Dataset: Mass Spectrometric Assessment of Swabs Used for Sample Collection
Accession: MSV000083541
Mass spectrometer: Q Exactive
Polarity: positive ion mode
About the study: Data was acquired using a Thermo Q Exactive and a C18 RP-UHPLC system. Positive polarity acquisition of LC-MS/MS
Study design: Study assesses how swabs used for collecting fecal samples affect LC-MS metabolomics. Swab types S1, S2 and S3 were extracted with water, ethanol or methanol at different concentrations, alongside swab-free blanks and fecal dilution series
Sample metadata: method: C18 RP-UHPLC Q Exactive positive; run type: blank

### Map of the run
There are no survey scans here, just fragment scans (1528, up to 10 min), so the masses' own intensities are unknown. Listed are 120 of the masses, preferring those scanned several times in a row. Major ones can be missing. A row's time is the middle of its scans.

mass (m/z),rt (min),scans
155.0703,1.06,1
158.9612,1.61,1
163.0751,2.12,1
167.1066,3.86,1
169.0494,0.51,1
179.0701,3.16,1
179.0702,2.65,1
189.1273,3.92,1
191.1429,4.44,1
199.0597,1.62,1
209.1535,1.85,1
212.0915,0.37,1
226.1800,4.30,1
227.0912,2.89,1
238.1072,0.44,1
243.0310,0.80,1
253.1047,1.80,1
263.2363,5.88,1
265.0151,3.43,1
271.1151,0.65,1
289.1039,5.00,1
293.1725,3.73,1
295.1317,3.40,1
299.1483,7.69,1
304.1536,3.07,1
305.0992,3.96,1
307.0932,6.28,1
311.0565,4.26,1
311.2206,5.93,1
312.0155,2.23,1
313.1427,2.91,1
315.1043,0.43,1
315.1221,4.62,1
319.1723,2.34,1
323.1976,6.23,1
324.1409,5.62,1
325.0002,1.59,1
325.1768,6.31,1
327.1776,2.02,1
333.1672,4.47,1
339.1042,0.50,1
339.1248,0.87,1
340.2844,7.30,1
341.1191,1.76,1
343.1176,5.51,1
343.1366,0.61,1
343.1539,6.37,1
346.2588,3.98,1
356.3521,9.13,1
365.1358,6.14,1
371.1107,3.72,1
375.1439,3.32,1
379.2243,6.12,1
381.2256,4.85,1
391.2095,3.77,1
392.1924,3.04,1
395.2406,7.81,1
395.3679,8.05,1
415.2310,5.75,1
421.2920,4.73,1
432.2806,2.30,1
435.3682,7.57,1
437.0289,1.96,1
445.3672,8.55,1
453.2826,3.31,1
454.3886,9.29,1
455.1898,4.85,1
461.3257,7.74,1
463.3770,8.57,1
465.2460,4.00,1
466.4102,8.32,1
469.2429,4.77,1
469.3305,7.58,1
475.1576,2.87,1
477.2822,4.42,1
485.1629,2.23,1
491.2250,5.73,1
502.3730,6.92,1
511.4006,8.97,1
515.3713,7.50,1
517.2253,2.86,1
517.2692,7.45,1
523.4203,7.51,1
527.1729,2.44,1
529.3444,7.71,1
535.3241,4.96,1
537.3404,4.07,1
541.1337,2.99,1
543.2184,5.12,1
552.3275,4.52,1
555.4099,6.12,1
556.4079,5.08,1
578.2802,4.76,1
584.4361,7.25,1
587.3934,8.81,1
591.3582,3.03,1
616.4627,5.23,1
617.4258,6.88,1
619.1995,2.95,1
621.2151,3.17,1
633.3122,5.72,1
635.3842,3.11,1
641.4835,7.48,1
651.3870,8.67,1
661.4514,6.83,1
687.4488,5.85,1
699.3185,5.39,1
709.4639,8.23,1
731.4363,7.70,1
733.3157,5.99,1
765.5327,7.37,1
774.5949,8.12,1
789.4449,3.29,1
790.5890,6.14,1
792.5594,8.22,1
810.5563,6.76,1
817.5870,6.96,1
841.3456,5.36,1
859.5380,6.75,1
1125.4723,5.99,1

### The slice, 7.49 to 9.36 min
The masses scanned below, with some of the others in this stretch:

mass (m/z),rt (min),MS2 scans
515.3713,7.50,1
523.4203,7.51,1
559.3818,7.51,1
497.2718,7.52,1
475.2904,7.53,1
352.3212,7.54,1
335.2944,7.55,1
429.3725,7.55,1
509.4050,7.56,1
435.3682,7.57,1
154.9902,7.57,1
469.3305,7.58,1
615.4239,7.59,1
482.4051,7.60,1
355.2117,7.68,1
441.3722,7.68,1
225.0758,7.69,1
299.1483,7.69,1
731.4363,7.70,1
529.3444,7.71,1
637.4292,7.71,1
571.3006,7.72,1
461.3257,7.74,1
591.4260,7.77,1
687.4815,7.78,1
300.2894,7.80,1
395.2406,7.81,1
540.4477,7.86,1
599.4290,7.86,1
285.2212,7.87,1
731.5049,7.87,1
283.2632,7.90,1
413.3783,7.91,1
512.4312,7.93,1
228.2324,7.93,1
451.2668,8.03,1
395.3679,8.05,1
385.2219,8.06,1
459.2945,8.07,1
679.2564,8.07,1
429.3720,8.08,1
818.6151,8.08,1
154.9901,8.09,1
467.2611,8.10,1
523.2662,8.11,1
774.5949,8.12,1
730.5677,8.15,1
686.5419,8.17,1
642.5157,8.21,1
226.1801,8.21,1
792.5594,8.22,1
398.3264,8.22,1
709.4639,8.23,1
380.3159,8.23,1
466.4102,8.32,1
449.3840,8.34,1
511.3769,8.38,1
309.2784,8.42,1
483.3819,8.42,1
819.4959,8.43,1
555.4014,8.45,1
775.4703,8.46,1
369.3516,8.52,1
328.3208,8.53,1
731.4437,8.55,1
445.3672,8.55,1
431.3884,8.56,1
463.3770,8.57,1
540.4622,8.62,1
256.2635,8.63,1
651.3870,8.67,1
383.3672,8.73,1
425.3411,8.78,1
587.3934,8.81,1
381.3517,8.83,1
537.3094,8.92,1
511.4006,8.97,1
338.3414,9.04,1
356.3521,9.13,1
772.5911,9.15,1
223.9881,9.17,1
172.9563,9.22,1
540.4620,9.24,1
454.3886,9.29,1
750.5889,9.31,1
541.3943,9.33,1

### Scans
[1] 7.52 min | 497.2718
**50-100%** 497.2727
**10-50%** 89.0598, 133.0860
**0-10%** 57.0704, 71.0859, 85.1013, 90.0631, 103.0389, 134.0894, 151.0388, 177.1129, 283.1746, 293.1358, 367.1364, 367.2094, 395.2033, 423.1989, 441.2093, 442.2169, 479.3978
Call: Likely formula C24H42O9 ([M+Na]+, ion C24H42NaO9+). Confidence 0.90.
Assigned peaks: 57.0704 = C4H9+; 71.0859 = C5H11+; 85.1013 = C6H13+; 89.0598 = C4H9O2+; 103.0389 = C4H7O3+; 133.0860 = C6H13O3+; 177.1129 = C8H17O4+; 283.1746 = C12H27O7+; 293.1358 = C14H22NaO5+; 367.1364 = C16H24NaO8+ (C8H18O lost); 367.2094 = C18H32NaO6+ (C6H10O3 lost); 395.2033 = C19H32NaO7+ (C5H10O2 lost); 423.1989 = C20H32NaO8+ (C4H10O lost); 441.2093 = C20H34NaO9+ (C4H8 lost); 497.2727 = C24H42NaO9+ (precursor)

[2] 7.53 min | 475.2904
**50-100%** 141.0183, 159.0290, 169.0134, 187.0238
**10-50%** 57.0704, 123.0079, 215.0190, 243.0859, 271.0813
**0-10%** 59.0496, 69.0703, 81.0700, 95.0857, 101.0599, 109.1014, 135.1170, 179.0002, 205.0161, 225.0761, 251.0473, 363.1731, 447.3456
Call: Comes out with scan 1, and the two masses fit one molecule, C24H42O9, as [M+Na]+ there and [M+H]+ here. The ion is then C24H43O9+.
Assigned peaks: 57.0704 = C4H9+; 59.0496 = C3H7O+; 81.0700 = C6H9+; 101.0599 = C5H9O2+; 109.1014 = C8H13+; 141.0183 = C6H5O4+; 159.0290 = C6H7O5+; 169.0134 = C7H5O5+; 187.0238 = C7H7O6+; 215.0190 = C8H7O7+; 225.0761 = C11H13O5+; 243.0859 = C11H15O6+

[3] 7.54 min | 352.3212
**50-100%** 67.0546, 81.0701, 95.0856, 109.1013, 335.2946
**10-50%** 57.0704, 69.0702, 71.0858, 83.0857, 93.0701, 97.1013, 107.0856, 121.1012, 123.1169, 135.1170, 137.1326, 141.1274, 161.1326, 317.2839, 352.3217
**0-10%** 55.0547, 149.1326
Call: Tentatively the lipid FA 22:3 (C22H38O2, [M+NH4]+). Confidence 0.54.
Assigned peaks: 55.0547 = C4H7+; 57.0704 = C4H9+; 67.0546 = C5H7+; 69.0702 = C5H9+; 71.0858 = C5H11+; 81.0701 = C6H9+; 83.0857 = C6H11+; 93.0701 = C7H9+; 95.0856 = C7H11+; 97.1013 = C7H13+; 107.0856 = C8H11+; 109.1013 = C8H13+; 121.1012 = C9H13+; 123.1169 = C9H15+; 135.1170 = C10H15+; 137.1326 = C10H17+; 141.1274 = C9H17O+; 149.1326 = C11H17+; 161.1326 = C12H17+; 317.2839 = C22H37O+ (H2O + NH3 lost); 335.2946 = C22H39O2+ (NH3 lost); 352.3217 = C22H42NO2+ (precursor)

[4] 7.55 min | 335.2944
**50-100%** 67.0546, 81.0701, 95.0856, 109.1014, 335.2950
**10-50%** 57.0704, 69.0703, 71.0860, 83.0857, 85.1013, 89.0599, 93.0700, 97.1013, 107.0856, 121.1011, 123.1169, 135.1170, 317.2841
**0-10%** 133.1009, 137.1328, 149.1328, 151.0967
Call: Appears at about the same time as scan 3, and the two masses fit one molecule, C22H38O2, as [M+NH4]+ there and [M+H]+ here. The ion is then C22H39O2+.
Assigned peaks: 57.0704 = C4H9+; 67.0546 = C5H7+; 69.0703 = C5H9+; 71.0860 = C5H11+; 81.0701 = C6H9+; 83.0857 = C6H11+; 85.1013 = C6H13+; 93.0700 = C7H9+; 95.0856 = C7H11+; 97.1013 = C7H13+; 107.0856 = C8H11+; 109.1014 = C8H13+; 121.1011 = C9H13+; 123.1169 = C9H15+; 133.1009 = C10H13+; 135.1170 = C10H15+; 137.1328 = C10H17+ (C12H22O2 lost); 149.1328 = C11H17+ (C11H22O2 lost); 317.2841 = C22H37O+ (H2O lost); 335.2950 = C22H39O2+ (precursor)

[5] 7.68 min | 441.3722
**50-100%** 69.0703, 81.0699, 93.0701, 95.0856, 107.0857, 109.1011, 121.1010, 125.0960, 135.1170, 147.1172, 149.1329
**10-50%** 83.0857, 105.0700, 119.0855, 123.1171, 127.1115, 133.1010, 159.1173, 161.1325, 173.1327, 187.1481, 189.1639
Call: The ion is C30H49O2+. Confidence 1.00. Class: Prenol lipids.
Assigned peaks: 69.0703 = C5H9+; 81.0699 = C6H9+; 83.0857 = C6H11+; 93.0701 = C7H9+; 95.0856 = C7H11+; 105.0700 = C8H9+; 107.0857 = C8H11+; 109.1011 = C8H13+; 119.0855 = C9H11+; 121.1010 = C9H13+; 123.1171 = C9H15+; 125.0960 = C8H13O+; 127.1115 = C8H15O+; 133.1010 = C10H13+; 135.1170 = C10H15+; 147.1172 = C11H15+; 149.1329 = C11H17+; 159.1173 = C12H15+; 161.1325 = C12H17+; 173.1327 = C13H17+; 187.1481 = C14H19+; 189.1639 = C14H21+

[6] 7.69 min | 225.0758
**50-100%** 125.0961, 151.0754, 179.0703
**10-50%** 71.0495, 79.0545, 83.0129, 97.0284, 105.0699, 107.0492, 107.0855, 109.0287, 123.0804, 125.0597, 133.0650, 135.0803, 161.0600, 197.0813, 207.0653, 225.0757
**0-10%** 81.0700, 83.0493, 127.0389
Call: The ion is C11H13O5+. Confidence 1.00.
Assigned peaks: 71.0495 = C4H7O+ (C7H6O4 lost); 79.0545 = C6H7+ (C5H6O5 lost); 81.0700 = C6H9+ (C5H4O5 lost); 83.0129 = C4H3O2+ (C7H10O3 lost); 83.0493 = C5H7O+ (C6H6O4 lost); 97.0284 = C5H5O2+ (C6H8O3 lost); 105.0699 = C8H9+ (C3H4O5 lost); 107.0492 = C7H7O+ (C4H6O4 lost); 107.0855 = C8H11+ (C3H2O5 lost); 109.0287 = C6H5O2+ (C5H8O3 lost); 123.0804 = C8H11O+ (C3H2O4 lost); 125.0597 = C7H9O2+ (C4H4O3 lost); 125.0961 = C8H13O+ (C3O4 lost); 127.0389 = C6H7O3+ (C5H6O2 lost); 133.0650 = C9H9O+ (C2H4O4 lost); 135.0803 = C9H11O+ (C2H2O4 lost); 151.0754 = C9H11O2+ (C2H2O3 lost); 161.0600 = C10H9O2+ (CH2O2 + H2O lost); 179.0703 = C10H11O3+ (CH2O2 lost); 197.0813 = C10H13O4+ (CO lost); 207.0653 = C11H11O4+ (H2O lost); 225.0757 = C11H13O5+ (precursor)

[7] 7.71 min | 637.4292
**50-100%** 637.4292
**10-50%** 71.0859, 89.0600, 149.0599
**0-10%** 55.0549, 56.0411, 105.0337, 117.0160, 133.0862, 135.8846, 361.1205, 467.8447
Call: Likely formula C34H62O9 ([M+Na]+, ion C34H62NaO9+). Another ion of the same compound would help confirm this. Confidence 0.90.
Assigned peaks: 55.0549 = C4H7+; 71.0859 = C5H11+; 105.0337 = C7H5O+; 117.0160 = C2H6NaO4+; 149.0599 = C9H9O2+; 637.4292 = C34H62NaO9+ (precursor)

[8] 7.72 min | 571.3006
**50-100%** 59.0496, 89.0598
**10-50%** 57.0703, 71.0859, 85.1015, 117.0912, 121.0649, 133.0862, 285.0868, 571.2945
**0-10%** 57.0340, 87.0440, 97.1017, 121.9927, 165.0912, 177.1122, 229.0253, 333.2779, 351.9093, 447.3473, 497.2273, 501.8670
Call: Fragments with one fitting formula: 133.0862 C6H13O3+, 121.0649 C8H9O+, 117.0912 C6H13O2+, 89.0598 C4H9O2+, 87.0440 C4H7O2+, 85.1015 C6H13+, 71.0859 C5H11+, 59.0496 C3H7O+, 57.0703 C4H9+. Commonly read as 133.0862 (polyethylene glycol unit), 89.0598 (polyethylene glycol unit), though other structures fit. Candidate ion formulas, none certain: C31H43N2O8+, score 0.26.

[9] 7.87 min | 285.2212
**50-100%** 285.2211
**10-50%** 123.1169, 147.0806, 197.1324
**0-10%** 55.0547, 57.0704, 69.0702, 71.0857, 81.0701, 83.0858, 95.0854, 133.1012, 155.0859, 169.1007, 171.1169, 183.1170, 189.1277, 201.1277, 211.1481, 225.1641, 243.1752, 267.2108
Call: Likely formula C20H28O ([M+H]+, ion C20H29O+). Confidence 0.81. Class: Prenol lipids.
Assigned peaks: 55.0547 = C4H7+; 57.0704 = C4H9+; 69.0702 = C5H9+; 71.0857 = C5H11+; 81.0701 = C6H9+; 83.0858 = C6H11+; 95.0854 = C7H11+ (C13H18O lost); 123.1169 = C9H15+ (C11H14O lost); 133.1012 = C10H13+ (C10H16O lost); 147.0806 = C10H11O+ (C10H18 lost); 155.0859 = C12H11+ (C8H18O lost); 169.1007 = C13H13+ (C7H16O lost); 171.1169 = C13H15+ (C7H14O lost); 183.1170 = C14H15+ (C6H14O lost); 189.1277 = C13H17O+ (C7H12 lost); 197.1324 = C15H17+ (C5H12O lost); 201.1277 = C14H17O+ (C6H12 lost); 211.1481 = C16H19+ (C4H10O lost); 225.1641 = C17H21+ (C3H8O lost); 243.1752 = C17H23O+ (C3H6 lost); 267.2108 = C20H27+ (H2O lost); 285.2211 = C20H29O+ (precursor)
Candidates for C20H28O [M+H]+, with the chance of each: 7-Dehydroabietanone, CC(C)c1ccc2c(c1)C(=O)CC1C(C)(C)CCCC21C: 0.49; not listed: 0.51

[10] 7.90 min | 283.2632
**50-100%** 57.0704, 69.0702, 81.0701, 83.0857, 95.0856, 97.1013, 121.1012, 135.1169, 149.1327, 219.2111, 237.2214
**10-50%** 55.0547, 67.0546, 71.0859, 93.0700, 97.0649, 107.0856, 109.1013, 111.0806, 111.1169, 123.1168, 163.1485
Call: [M+H]+ of C18H34O2. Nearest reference: FA 18:1; the fit is partial. Double-bond position and branching are not determined.
Assigned peaks: 55.0547 = C4H7+; 57.0704 = C4H9+; 67.0546 = C5H7+; 69.0702 = C5H9+; 71.0859 = C5H11+; 81.0701 = C6H9+; 83.0857 = C6H11+; 93.0700 = C7H9+; 95.0856 = C7H11+ (C11H24O2 lost); 97.0649 = C6H9O+ (C12H26O lost); 97.1013 = C7H13+ (C11H22O2 lost); 107.0856 = C8H11+; 109.1013 = C8H13+ (C10H22O2 lost); 111.0806 = C7H11O+ (C11H24O lost); 111.1169 = C8H15+ (C10H20O2 lost); 121.1012 = C9H13+; 123.1168 = C9H15+ (C9H20O2 lost); 135.1169 = C10H15+; 149.1327 = C11H17+; 219.2111 = C16H27+

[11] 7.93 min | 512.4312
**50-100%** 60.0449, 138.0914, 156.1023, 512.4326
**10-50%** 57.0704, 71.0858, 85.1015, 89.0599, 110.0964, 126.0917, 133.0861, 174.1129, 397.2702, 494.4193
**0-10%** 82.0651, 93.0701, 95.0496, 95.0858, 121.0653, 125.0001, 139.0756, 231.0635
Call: Fragments with one fitting formula: 174.1129 C8H16NO3+, 156.1023 C8H14NO2+, 138.0914 C8H12NO+, 133.0861 C6H13O3+, 126.0917 C7H12NO+, 121.0653 C8H9O+, 110.0964 C7H12N+, 95.0858 C7H11+, 95.0496 C6H7O+, 93.0701 C7H9+, 89.0599 C4H9O2+, 85.1015 C6H13+, 82.0651 C5H8N+, 71.0858 C5H11+, 60.0449 C2H6NO+, 57.0704 C4H9+. Commonly read as 133.0861 (polyethylene glycol unit), 89.0599 (polyethylene glycol unit), though other structures fit.

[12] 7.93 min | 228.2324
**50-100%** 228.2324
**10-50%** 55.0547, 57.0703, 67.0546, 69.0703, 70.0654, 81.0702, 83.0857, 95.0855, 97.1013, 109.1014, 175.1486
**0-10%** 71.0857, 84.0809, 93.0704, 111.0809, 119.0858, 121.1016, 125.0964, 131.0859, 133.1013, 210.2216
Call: Likely formula C14H29NO ([M+H]+, ion C14H30NO+). Confidence 0.81.
Assigned peaks: 55.0547 = C4H7+ (C10H23NO lost); 57.0703 = C4H9+ (C10H21NO lost); 67.0546 = C5H7+; 69.0703 = C5H9+ (C9H21NO lost); 70.0654 = C4H8N+ (C10H22O lost); 71.0857 = C5H11+ (C9H19NO lost); 81.0702 = C6H9+; 83.0857 = C6H11+ (C8H19NO lost); 84.0809 = C5H10N+ (C9H20O lost); 93.0704 = C7H9+; 95.0855 = C7H11+; 97.1013 = C7H13+ (C7H17NO lost); 109.1014 = C8H13+; 111.0809 = C7H11O+; 121.1016 = C9H13+; 125.0964 = C8H13O+; 210.2216 = C14H28N+ (H2O lost); 228.2324 = C14H30NO+ (precursor)

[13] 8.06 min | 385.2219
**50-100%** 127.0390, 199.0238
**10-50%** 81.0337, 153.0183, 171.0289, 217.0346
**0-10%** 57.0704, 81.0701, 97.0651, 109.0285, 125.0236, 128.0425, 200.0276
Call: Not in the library, but it fragments like Dodecyl gallate (CCCCCCCCCCCCOC(=O)c1cc(O)c(O)c(O)c1) offset by +46.0055 = +CH2O2. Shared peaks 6, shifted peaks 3. Ion C20H33O7+, neutral C20H32O7. Treat the relationship as a lead only.
Assigned peaks: 57.0704 = C4H9+; 81.0337 = C5H5O+; 81.0701 = C6H9+; 109.0285 = C6H5O2+; 125.0236 = C6H5O3+; 127.0390 = C6H7O3+; 153.0183 = C7H5O4+; 171.0289 = C7H7O5+; 199.0238 = C8H7O6+ (C12H26O lost); 217.0346 = C8H9O7+ (C12H24 lost)

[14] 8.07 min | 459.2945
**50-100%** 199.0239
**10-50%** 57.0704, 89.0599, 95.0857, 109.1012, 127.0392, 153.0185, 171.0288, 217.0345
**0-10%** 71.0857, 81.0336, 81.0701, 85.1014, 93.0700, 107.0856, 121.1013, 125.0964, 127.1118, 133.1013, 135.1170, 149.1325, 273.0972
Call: Likely formula C24H42O8 ([M+H]+, ion C24H43O8+). Confidence 0.93.
Assigned peaks: 57.0704 = C4H9+; 71.0857 = C5H11+; 81.0336 = C5H5O+; 81.0701 = C6H9+; 85.1014 = C6H13+; 89.0599 = C4H9O2+; 93.0700 = C7H9+; 95.0857 = C7H11+; 107.0856 = C8H11+; 109.1012 = C8H13+; 121.1013 = C9H13+; 125.0964 = C8H13O+; 127.0392 = C6H7O3+; 127.1118 = C8H15O+; 133.1013 = C10H13+; 135.1170 = C10H15+; 149.1325 = C11H17+; 153.0185 = C7H5O4+; 171.0288 = C7H7O5+; 199.0239 = C8H7O6+; 217.0345 = C8H9O7+; 273.0972 = C12H17O7+ (C12H26O lost)
Candidates for C24H42O8 [M+H]+, with the chance of each: tetrabutyl butane-1,2,3,4-tetracarboxylate, CCCCOC(=O)CC(C(=O)OCCCC)C(CC(=O)OCCCC)C(=O)OCCCC: 0.05; tetrakis(2-methylpropyl) butane-1,2,3,4-tetracarboxylate, CC(C)COC(=O)CC(C(=O)OCC(C)C)C(CC(=O)OCC(C)C)C(=O)OCC(C)C: 0.05; not listed: 0.90

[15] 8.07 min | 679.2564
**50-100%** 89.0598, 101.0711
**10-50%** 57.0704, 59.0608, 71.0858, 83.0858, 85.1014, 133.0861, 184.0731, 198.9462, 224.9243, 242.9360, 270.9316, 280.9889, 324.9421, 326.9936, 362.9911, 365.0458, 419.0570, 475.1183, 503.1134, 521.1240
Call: Fragments with one fitting formula: 133.0861 C6H13O3+, 101.0711 C4H9N2O+, 89.0598 C4H9O2+, 85.1014 C6H13+, 83.0858 C6H11+, 71.0858 C5H11+, 59.0608 C2H7N2+, 57.0704 C4H9+. Commonly read as 133.0861 (polyethylene glycol unit), 89.0598 (polyethylene glycol unit), though other structures fit.

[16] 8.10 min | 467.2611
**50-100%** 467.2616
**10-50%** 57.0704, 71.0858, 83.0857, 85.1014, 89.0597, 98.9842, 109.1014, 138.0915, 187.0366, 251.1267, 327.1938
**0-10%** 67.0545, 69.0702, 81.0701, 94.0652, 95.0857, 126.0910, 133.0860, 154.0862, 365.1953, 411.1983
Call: Tentative composition C23H40NaO8+. This spectrum alone may not be enough to confirm it. Confidence 0.58.
Assigned peaks: 57.0704 = C4H9+; 67.0545 = C5H7+; 69.0702 = C5H9+; 71.0858 = C5H11+; 81.0701 = C6H9+; 83.0857 = C6H11+; 85.1014 = C6H13+; 89.0597 = C4H9O2+; 95.0857 = C7H11+; 109.1014 = C8H13+; 133.0860 = C6H13O3+; 411.1983 = C19H32NaO8+ (C4H8 lost); 467.2616 = C23H40NaO8+ (precursor)

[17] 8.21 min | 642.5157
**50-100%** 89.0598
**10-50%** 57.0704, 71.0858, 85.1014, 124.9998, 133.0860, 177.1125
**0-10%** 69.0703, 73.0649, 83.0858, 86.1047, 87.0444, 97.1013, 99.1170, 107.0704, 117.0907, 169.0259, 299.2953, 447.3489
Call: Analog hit: Polidocanol | CCCCCCCCCCCCOCCOCCOCCOCCOCCOCCOCCOCCOCCO | [M+NH4]+ | delta +42.0470 | +C3H6. 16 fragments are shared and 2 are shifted. Ion C33H72NO10+, neutral C33H68O10. Likely change: C3H6 more (longer chain). The link is tentative.
Assigned peaks: 57.0704 = C4H9+; 69.0703 = C5H9+; 71.0858 = C5H11+; 73.0649 = C4H9O+; 83.0858 = C6H11+; 85.1014 = C6H13+; 87.0444 = C4H7O2+; 89.0598 = C4H9O2+; 97.1013 = C7H13+; 99.1170 = C7H15+; 107.0704 = C4H11O3+; 117.0907 = C6H13O2+; 133.0860 = C6H13O3+; 177.1125 = C8H17O4+; 299.2953 = C19H39O2+

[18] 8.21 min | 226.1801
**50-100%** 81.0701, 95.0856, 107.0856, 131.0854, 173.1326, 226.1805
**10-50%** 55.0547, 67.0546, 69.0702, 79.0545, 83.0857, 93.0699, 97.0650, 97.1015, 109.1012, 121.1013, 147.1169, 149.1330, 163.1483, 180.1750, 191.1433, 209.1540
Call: Level 3: related to the [M+H-H2O]+ ion of Brassylic acid, O=C(O)CCCCCCCCCCCC(=O)O, with +HN -O (-0.9840 Da). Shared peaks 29, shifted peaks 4. That gives C13H24NO2+. Likely change: O replaced by NH (such as acid to amide). The link is tentative.
Assigned peaks: 79.0545 = C6H7+ (C7H17NO2 lost); 81.0701 = C6H9+ (C7H15NO2 lost); 83.0857 = C6H11+ (C7H13NO2 lost); 93.0699 = C7H9+ (C6H15NO2 lost); 95.0856 = C7H11+ (C6H13NO2 lost); 97.0650 = C6H9O+ (C7H15NO lost); 97.1015 = C7H13+ (C6H11NO2 lost); 107.0856 = C8H11+ (C5H13NO2 lost); 109.1012 = C8H13+ (C5H11NO2 lost); 121.1013 = C9H13+ (C4H11NO2 lost); 131.0854 = C10H11+; 147.1169 = C11H15+; 149.1330 = C11H17+ (C2H7NO2 lost); 163.1483 = C12H19+ (CH5NO2 lost); 173.1326 = C13H17+ (2 H2O + NH3 lost); 180.1750 = C12H22N+ (CH2O2 lost); 191.1433 = C13H19O+ (H2O + NH3 lost); 209.1540 = C13H21O2+ (NH3 lost); 226.1805 = C13H24NO2+ (precursor)

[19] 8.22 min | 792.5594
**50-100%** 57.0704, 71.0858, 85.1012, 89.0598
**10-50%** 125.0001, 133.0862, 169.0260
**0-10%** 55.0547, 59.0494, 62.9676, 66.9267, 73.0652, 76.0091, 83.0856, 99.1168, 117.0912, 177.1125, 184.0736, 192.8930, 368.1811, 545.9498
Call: Fragments with one fitting formula: 133.0862 C6H13O3+, 117.0912 C6H13O2+, 99.1168 C7H15+, 89.0598 C4H9O2+, 85.1012 C6H13+, 83.0856 C6H11+, 73.0652 C4H9O+, 71.0858 C5H11+, 59.0494 C3H7O+, 57.0704 C4H9+. Commonly read as 133.0862 (polyethylene glycol unit), 89.0598 (polyethylene glycol unit), though other structures fit.

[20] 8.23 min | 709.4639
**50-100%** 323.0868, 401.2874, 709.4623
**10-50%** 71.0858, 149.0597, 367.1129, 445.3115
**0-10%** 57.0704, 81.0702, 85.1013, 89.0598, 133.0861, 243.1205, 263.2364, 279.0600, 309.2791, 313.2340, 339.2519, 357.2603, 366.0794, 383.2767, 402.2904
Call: Fragments with one fitting formula: 133.0861 C6H13O3+, 89.0598 C4H9O2+, 85.1013 C6H13+, 71.0858 C5H11+, 57.0704 C4H9+.

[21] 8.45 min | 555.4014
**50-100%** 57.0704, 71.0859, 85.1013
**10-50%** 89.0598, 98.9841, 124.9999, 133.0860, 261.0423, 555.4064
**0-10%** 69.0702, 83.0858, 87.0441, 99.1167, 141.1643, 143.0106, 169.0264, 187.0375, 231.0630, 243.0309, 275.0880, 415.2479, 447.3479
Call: Tentatively bis[2-(2-decoxyethoxy)ethyl] hydrogen phosphate, CCCCCCCCCCOCCOCCOP(=O)(O)OCCOCCOCCCCCCCCCC or a related isomer (C28H59O8P, [M+H]+). Confidence 0.51. Class: Organic phosphoric acids and derivatives.
Assigned peaks: 57.0704 = C4H9+; 71.0859 = C5H11+; 83.0858 = C6H11+; 85.1013 = C6H13+; 98.9841 = H4O4P+; 99.1167 = C7H15+; 124.9999 = C2H6O4P+; 143.0106 = C2H8O5P+; 169.0264 = C4H10O5P+; 187.0375 = C4H12O6P+; 231.0630 = C6H16O7P+; 275.0880 = C8H20O8P+; 415.2479 = C18H40O8P+ (C10H20 lost); 447.3479 = C28H47O4+; 555.4064 = C28H60O8P+ (precursor)
Candidates for C28H59O8P [M+H]+, with the chance of each: bis[2-(2-decoxyethoxy)ethyl] hydrogen phosphate, CCCCCCCCCCOCCOCCOP(=O)(O)OCCOCCOCCCCCCCCCC: 0.26; CCCCCCCCCCCCCCCCCCCCOCCOCCOCCOCCOP(=O)(O)O: 0.06; not listed: 0.68

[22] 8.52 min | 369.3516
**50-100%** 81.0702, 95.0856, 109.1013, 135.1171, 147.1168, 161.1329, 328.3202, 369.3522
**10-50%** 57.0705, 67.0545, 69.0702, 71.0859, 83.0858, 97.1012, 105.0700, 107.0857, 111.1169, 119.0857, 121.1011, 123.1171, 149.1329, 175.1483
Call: The ion is C27H45+. Confidence 1.00. Class: Steroids and steroid derivatives.
Assigned peaks: 57.0705 = C4H9+; 67.0545 = C5H7+; 69.0702 = C5H9+; 71.0859 = C5H11+; 81.0702 = C6H9+; 83.0858 = C6H11+; 95.0856 = C7H11+; 97.1012 = C7H13+; 105.0700 = C8H9+; 107.0857 = C8H11+; 109.1013 = C8H13+; 111.1169 = C8H15+; 119.0857 = C9H11+; 121.1011 = C9H13+; 123.1171 = C9H15+; 135.1171 = C10H15+; 147.1168 = C11H15+; 149.1329 = C11H17+; 161.1329 = C12H17+; 175.1483 = C13H19+ (C14H26 lost); 369.3522 = C27H45+ (precursor)
Candidates, with the chance of each: Cholestan-3-One, CC(C)CCCC(C)C1CCC2C3CCC4CC(=O)CCC4(C)C3CCC12C as [M+H-H2O]+: 0.18; 5-beta-cholestan-3-beta,6-beta-diol, CC(C)CCCC(C)C1CCC2C3CC(O)C4CC(O)CCC4(C)C3CCC12C as [M+H-2H2O]+: 0.07; 5beta-cholestane-3alpha,7alpha-diol, CC(C)CCCC(C)C1CCC2C3C(O)CC4CC(O)CCC4(C)C3CCC12C as [M+H-2H2O]+: 0.06; 5alpha-Hydroxycholesterol, CC(C)CCCC(C)C1CCC2C3CCC4(O)CC(O)CCC4(C)C3CCC12C as [M+H-2H2O]+: 0.06; CC(C)CCCC(C)C1CCC2C3CCC4CC(O)CC(O)C4(C)C3CCC12C as [M+H-2H2O]+: 0.05; not listed: 0.58

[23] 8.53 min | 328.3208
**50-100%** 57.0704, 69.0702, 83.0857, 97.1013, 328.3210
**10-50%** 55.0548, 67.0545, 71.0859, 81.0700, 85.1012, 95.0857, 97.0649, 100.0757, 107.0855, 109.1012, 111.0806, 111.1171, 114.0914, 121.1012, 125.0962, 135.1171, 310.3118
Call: The ion is C20H42NO2+. Confidence 1.00. Class: Fatty Acyls.
Assigned peaks: 55.0548 = C4H7+; 57.0704 = C4H9+; 67.0545 = C5H7+; 69.0702 = C5H9+; 71.0859 = C5H11+; 81.0700 = C6H9+; 83.0857 = C6H11+; 85.1012 = C6H13+; 95.0857 = C7H11+; 97.0649 = C6H9O+; 97.1013 = C7H13+; 100.0757 = C5H10NO+; 107.0855 = C8H11+; 109.1012 = C8H13+; 111.0806 = C7H11O+; 111.1171 = C8H15+; 114.0914 = C6H12NO+; 121.1012 = C9H13+; 125.0962 = C8H13O+; 135.1171 = C10H15+; 310.3118 = C20H40NO+ (H2O lost); 328.3210 = C20H42NO2+ (precursor)

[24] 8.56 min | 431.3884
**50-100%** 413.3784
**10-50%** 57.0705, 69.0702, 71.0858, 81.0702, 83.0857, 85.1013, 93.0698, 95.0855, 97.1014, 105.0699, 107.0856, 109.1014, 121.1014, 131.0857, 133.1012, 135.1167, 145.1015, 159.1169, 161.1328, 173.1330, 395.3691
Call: Likely formula C29H50O2 ([M+H]+, ion C29H51O2+). Confidence 0.95. Class: Steroids and steroid derivatives.
Assigned peaks: 57.0705 = C4H9+; 69.0702 = C5H9+; 71.0858 = C5H11+; 81.0702 = C6H9+; 83.0857 = C6H11+; 85.1013 = C6H13+; 93.0698 = C7H9+; 95.0855 = C7H11+; 97.1014 = C7H13+; 105.0699 = C8H9+; 107.0856 = C8H11+; 109.1014 = C8H13+; 121.1014 = C9H13+; 131.0857 = C10H11+; 133.1012 = C10H13+; 135.1167 = C10H15+; 145.1015 = C11H13+; 159.1169 = C12H15+; 161.1328 = C12H17+; 173.1330 = C13H17+; 395.3691 = C29H47+ (2 H2O lost); 413.3784 = C29H49O+ (H2O lost)
Candidates for C29H50O2 [M+H]+, with the chance of each: Stigmast-4-ene-3,6-diol, CCC(CCC(C)C1CCC2C3CC(O)C4=CC(O)CCC4(C)C3CCC12C)C(C)C: 0.19; CCC(CCC(C)C1CCC2C3CC4OC45CC(O)CCC5(C)C3CCC12C)C(C)C: 0.04; 24-Ethylcholest-14-ene-3,16-diol, CCC(CCC(C)C1C(O)C=C2C3CCC4CC(O)CCC4(C)C3CCC21C)C(C)C: 0.04; not listed: 0.73

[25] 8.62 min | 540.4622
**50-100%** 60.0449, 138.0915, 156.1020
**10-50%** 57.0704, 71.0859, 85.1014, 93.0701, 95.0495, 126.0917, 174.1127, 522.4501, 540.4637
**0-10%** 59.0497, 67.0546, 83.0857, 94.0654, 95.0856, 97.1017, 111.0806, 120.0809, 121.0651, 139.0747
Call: Formula C32H61NO5 ([M+H]+), rings plus double bonds: 3. No structure assigned.
Assigned peaks: 57.0704 = C4H9+; 59.0497 = C3H7O+; 60.0449 = C2H6NO+; 67.0546 = C5H7+; 71.0859 = C5H11+; 83.0857 = C6H11+; 85.1014 = C6H13+; 93.0701 = C7H9+; 94.0654 = C6H8N+; 95.0495 = C6H7O+; 95.0856 = C7H11+; 97.1017 = C7H13+; 111.0806 = C7H11O+; 120.0809 = C8H10N+; 121.0651 = C8H9O+; 126.0917 = C7H12NO+; 138.0915 = C8H12NO+; 139.0747 = C8H11O2+; 156.1020 = C8H14NO2+; 174.1127 = C8H16NO3+; 522.4501 = C32H60NO4+ (H2O lost); 540.4637 = C32H62NO5+ (precursor)

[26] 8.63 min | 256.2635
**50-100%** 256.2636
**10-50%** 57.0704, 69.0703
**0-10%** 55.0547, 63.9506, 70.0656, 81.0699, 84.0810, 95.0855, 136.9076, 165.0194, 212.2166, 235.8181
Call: Likely formula C16H33NO ([M+H]+, ion C16H34NO+). Confidence 0.95.
Assigned peaks: 55.0547 = C4H7+; 57.0704 = C4H9+ (C12H25NO lost); 69.0703 = C5H9+ (C11H25NO lost); 70.0656 = C4H8N+ (C12H26O lost); 81.0699 = C6H9+; 84.0810 = C5H10N+ (C11H24O lost); 95.0855 = C7H11+; 256.2636 = C16H34NO+ (precursor)

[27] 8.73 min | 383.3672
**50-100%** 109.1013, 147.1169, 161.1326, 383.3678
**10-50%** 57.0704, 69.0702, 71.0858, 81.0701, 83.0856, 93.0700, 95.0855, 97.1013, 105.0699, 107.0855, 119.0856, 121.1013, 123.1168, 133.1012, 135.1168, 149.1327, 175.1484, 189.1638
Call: The ion is C28H47+. Confidence 1.00. Class: Steroids and steroid derivatives.
Assigned peaks: 57.0704 = C4H9+; 69.0702 = C5H9+; 71.0858 = C5H11+; 81.0701 = C6H9+; 83.0856 = C6H11+; 93.0700 = C7H9+; 95.0855 = C7H11+; 97.1013 = C7H13+; 105.0699 = C8H9+; 107.0855 = C8H11+; 109.1013 = C8H13+; 119.0856 = C9H11+; 121.1013 = C9H13+; 123.1168 = C9H15+; 133.1012 = C10H13+; 135.1168 = C10H15+; 147.1169 = C11H15+; 149.1327 = C11H17+; 161.1326 = C12H17+; 175.1484 = C13H19+; 189.1638 = C14H21+ (C14H26 lost); 383.3678 = C28H47+ (precursor)
Candidates, with the chance of each: Campesterol, CC(C)C(C)CCC(C)C1CCC2C3CC=C4CC(O)CCC4(C)C3CCC12C as [M+H-H2O]+: 0.26; 6alpha-hydroxycampestanol, CC(C)C(C)CCC(C)C1CCC2C3CC(O)C4CC(O)CCC4(C)C3CCC12C as [M+H-2H2O]+: 0.04; not listed: 0.70

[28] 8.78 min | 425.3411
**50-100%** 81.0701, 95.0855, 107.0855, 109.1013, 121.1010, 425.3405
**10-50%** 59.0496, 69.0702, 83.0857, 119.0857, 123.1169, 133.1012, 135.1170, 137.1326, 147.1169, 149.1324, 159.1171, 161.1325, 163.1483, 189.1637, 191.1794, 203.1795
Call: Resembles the [M+H-H2O]+ spectrum of Katonic acid methyl ester (COC(=O)C1(C)CCC2(C)CCC3(C)C(=CCC4C5(C)CCC(O)C(C)(C)C5CCC43C)C2C1, m/z 453.3727); the precursor differs by -C2H4. (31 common, 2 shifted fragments) Ion formula C29H45O2+. The scaffold is a hypothesis.
Assigned peaks: 69.0702 = C5H9+; 81.0701 = C6H9+; 83.0857 = C6H11+; 95.0855 = C7H11+; 107.0855 = C8H11+; 109.1013 = C8H13+; 119.0857 = C9H11+; 121.1010 = C9H13+; 123.1169 = C9H15+; 133.1012 = C10H13+; 135.1170 = C10H15+; 137.1326 = C10H17+; 147.1169 = C11H15+; 149.1324 = C11H17+; 159.1171 = C12H15+; 161.1325 = C12H17+; 163.1483 = C12H19+; 189.1637 = C14H21+; 191.1794 = C14H23+; 203.1795 = C15H23+; 425.3405 = C29H45O2+ (precursor)

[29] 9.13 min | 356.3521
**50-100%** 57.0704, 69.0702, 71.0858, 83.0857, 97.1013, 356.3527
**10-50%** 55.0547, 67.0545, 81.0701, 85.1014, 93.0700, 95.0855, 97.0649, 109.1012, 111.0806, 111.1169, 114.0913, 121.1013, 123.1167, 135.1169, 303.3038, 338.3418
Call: Likely formula C22H45NO2 ([M+H]+, ion C22H46NO2+). Confidence 0.92. Class: Fatty Acyls.
Assigned peaks: 55.0547 = C4H7+; 57.0704 = C4H9+; 67.0545 = C5H7+; 69.0702 = C5H9+; 71.0858 = C5H11+; 81.0701 = C6H9+; 83.0857 = C6H11+; 85.1014 = C6H13+; 93.0700 = C7H9+; 95.0855 = C7H11+; 97.0649 = C6H9O+; 97.1013 = C7H13+; 109.1012 = C8H13+; 111.0806 = C7H11O+; 111.1169 = C8H15+; 114.0913 = C6H12NO+; 121.1013 = C9H13+; 123.1167 = C9H15+; 135.1169 = C10H15+; 303.3038 = C22H39+ (2 H2O + NH3 lost); 338.3418 = C22H44NO+ (H2O lost); 356.3527 = C22H46NO2+ (precursor)

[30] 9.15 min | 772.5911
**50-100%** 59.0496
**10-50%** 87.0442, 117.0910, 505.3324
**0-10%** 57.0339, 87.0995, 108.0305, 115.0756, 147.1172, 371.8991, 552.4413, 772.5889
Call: Fragments with one fitting formula: 147.1172 C11H15+, 117.0910 C6H13O2+, 87.0442 C4H7O2+, 59.0496 C3H7O+, 57.0339 C3H5O+.

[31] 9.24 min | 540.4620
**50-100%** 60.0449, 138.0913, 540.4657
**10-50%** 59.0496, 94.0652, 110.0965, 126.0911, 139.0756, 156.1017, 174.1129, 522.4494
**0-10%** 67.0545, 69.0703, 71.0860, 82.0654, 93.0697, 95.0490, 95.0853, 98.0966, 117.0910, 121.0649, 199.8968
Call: C32H62NO5+ fits the precursor's mass; [M+H]+ of C32H61NO5. Structure not assigned.
Assigned peaks: 59.0496 = C3H7O+; 60.0449 = C2H6NO+; 67.0545 = C5H7+; 69.0703 = C5H9+; 71.0860 = C5H11+; 82.0654 = C5H8N+; 93.0697 = C7H9+; 94.0652 = C6H8N+; 95.0490 = C6H7O+; 95.0853 = C7H11+; 98.0966 = C6H12N+; 110.0965 = C7H12N+; 117.0910 = C6H13O2+; 121.0649 = C8H9O+; 126.0911 = C7H12NO+; 138.0913 = C8H12NO+; 139.0756 = C8H11O2+; 156.1017 = C8H14NO2+; 174.1129 = C8H16NO3+; 522.4494 = C32H60NO4+ (H2O lost); 540.4657 = C32H62NO5+ (precursor)

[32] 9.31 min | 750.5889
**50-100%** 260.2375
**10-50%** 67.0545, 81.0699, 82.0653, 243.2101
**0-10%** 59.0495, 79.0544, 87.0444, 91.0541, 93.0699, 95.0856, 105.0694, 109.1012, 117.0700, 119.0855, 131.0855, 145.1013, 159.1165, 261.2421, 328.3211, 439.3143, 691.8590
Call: The ion is C44H80NO8+. Confidence 0.93. Class: Sphingolipids.
Assigned peaks: 59.0495 = C3H7O+; 67.0545 = C5H7+; 79.0544 = C6H7+; 81.0699 = C6H9+; 82.0653 = C5H8N+; 87.0444 = C4H7O2+; 91.0541 = C7H7+; 93.0699 = C7H9+; 95.0856 = C7H11+; 105.0694 = C8H9+; 109.1012 = C8H13+; 117.0700 = C9H9+; 119.0855 = C9H11+; 131.0855 = C10H11+; 145.1013 = C11H13+; 159.1165 = C12H15+; 243.2101 = C18H27+; 260.2375 = C18H30N+; 328.3211 = C20H42NO2+

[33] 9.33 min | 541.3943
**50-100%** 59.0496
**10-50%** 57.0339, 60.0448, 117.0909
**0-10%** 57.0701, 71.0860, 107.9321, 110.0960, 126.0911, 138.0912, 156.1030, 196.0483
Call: Tentatively PPG (9), CC(O)COC(C)COC(C)COC(C)COC(C)COC(C)COC(C)COC(C)COC(C)CO (C27H56O10, [M+H]+). Confidence 0.59. Class: Organooxygen compounds.
Assigned peaks: 57.0339 = C3H5O+; 57.0701 = C4H9+; 59.0496 = C3H7O+; 117.0909 = C6H13O2+
Candidates for C27H56O10 [M+H]+, with the chance of each: PPG (9), CC(O)COC(C)COC(C)COC(C)COC(C)COC(C)COC(C)COC(C)COC(C)CO: 0.59; not listed: 0.41

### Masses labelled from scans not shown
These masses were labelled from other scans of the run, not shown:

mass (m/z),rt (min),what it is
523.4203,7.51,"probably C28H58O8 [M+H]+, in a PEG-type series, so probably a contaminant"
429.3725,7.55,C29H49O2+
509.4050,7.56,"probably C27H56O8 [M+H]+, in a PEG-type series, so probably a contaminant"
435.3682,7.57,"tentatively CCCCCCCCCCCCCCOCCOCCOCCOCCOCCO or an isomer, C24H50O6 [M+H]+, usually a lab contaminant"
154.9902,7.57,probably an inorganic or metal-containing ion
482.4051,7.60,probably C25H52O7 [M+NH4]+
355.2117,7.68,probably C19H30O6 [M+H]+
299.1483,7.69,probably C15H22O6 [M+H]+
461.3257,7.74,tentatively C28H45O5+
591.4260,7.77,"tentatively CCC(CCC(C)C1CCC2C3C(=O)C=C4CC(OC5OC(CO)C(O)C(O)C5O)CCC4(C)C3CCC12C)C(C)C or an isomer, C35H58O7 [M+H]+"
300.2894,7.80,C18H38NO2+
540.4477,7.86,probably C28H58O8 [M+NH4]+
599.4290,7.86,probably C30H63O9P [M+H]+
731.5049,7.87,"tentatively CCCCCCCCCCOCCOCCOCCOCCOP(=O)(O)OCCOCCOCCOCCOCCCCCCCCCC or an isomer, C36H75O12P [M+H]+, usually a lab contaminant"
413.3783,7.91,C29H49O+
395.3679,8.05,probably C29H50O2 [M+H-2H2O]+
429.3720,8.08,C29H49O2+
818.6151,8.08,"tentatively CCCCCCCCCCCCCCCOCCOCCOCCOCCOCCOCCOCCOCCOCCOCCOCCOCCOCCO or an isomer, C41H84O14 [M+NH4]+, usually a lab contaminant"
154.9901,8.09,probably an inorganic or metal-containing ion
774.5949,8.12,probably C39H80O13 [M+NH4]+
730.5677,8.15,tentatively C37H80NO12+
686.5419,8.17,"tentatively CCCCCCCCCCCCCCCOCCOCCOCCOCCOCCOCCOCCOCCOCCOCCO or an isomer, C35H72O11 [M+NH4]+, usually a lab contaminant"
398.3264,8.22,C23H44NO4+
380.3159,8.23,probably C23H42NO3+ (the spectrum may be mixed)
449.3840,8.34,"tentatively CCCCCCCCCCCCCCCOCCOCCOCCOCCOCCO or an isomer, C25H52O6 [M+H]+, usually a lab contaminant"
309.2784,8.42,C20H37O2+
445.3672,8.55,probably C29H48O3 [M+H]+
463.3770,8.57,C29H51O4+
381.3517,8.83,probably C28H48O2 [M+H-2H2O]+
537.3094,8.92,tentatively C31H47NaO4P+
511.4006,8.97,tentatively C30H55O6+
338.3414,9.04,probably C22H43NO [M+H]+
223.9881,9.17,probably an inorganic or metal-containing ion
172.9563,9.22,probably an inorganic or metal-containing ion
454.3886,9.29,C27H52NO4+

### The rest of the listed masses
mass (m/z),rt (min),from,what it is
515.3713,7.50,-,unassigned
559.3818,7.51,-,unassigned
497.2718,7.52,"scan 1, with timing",probably [M+Na]+ of the molecule that gives 475.2904 (C24H42O9)
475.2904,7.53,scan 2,probably C24H42O9 [M+H]+
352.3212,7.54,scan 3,"tentatively FA 22:3, C22H38O2 [M+NH4]+"
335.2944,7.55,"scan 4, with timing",probably [M+H]+ of the molecule that gives 352.3212 (tentatively FA 22:3)
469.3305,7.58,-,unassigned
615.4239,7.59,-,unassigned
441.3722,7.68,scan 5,C30H49O2+
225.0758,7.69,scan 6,C11H13O5+
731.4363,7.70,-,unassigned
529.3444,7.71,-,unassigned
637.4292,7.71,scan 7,probably C34H62O9 [M+Na]+
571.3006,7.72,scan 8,unassigned
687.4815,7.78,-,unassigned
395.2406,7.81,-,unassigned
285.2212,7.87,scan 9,probably C20H28O [M+H]+
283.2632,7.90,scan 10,"tentatively FA 18:1 or an isomer, C18H34O2 [M+H]+"
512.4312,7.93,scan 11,unassigned
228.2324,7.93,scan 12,probably C14H29NO [M+H]+
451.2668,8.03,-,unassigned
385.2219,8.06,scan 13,C20H33O7+
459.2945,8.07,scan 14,probably C24H42O8 [M+H]+
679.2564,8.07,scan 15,unassigned
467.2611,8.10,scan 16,tentatively C23H40NaO8+
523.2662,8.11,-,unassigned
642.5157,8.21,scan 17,probably C33H68O10 [M+NH4]+
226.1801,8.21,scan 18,C13H24NO2+
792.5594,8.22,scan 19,unassigned
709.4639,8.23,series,"likely a PEG-type polymer or detergent, in a series 44.026 Da apart in neutral mass"
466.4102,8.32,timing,"probably [M+NH4]+ of the molecule that gives 449.3840 (tentatively CCCCCCCCCCCCCCCOCCOCCOCCOCCOCCO or an isomer), usually a lab contaminant"
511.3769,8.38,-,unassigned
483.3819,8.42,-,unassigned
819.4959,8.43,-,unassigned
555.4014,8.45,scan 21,"tentatively bis[2-(2-decoxyethoxy)ethyl] hydrogen phosphate or an isomer, C28H59O8P [M+H]+"
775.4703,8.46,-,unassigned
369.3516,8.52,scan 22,C27H45+
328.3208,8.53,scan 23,C20H42NO2+
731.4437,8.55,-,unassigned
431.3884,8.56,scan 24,probably C29H50O2 [M+H]+
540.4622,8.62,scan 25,probably C32H61NO5 [M+H]+
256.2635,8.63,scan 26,probably C16H33NO [M+H]+
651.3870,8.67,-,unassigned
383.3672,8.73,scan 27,C28H47+
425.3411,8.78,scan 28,C29H45O2+
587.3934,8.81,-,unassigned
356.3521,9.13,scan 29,probably C22H45NO2 [M+H]+
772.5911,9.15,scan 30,unassigned
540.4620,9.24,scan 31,probably C32H61NO5 [M+H]+
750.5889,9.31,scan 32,C44H80NO8+
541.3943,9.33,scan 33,"tentatively PPG (9), C27H56O10 [M+H]+, usually a lab contaminant"

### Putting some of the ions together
- At 7.53 min, 2 masses probably come from one molecule, C24H42O9: 475.2904 [M+H]+ and 497.2718 [M+Na]+.
- At 7.54 min, 2 masses probably come from one molecule, tentatively FA 22:3 (C22H38O2): 352.3212 [M+NH4]+ and 335.2944 [M+H]+.
- At 8.34 min, 2 masses probably come from one molecule, tentatively CCCCCCCCCCCCCCCOCCOCCOCCOCCOCCO or an isomer (C25H52O6), usually a lab contaminant: 449.3840 [M+H]+ and 466.4102 [M+NH4]+.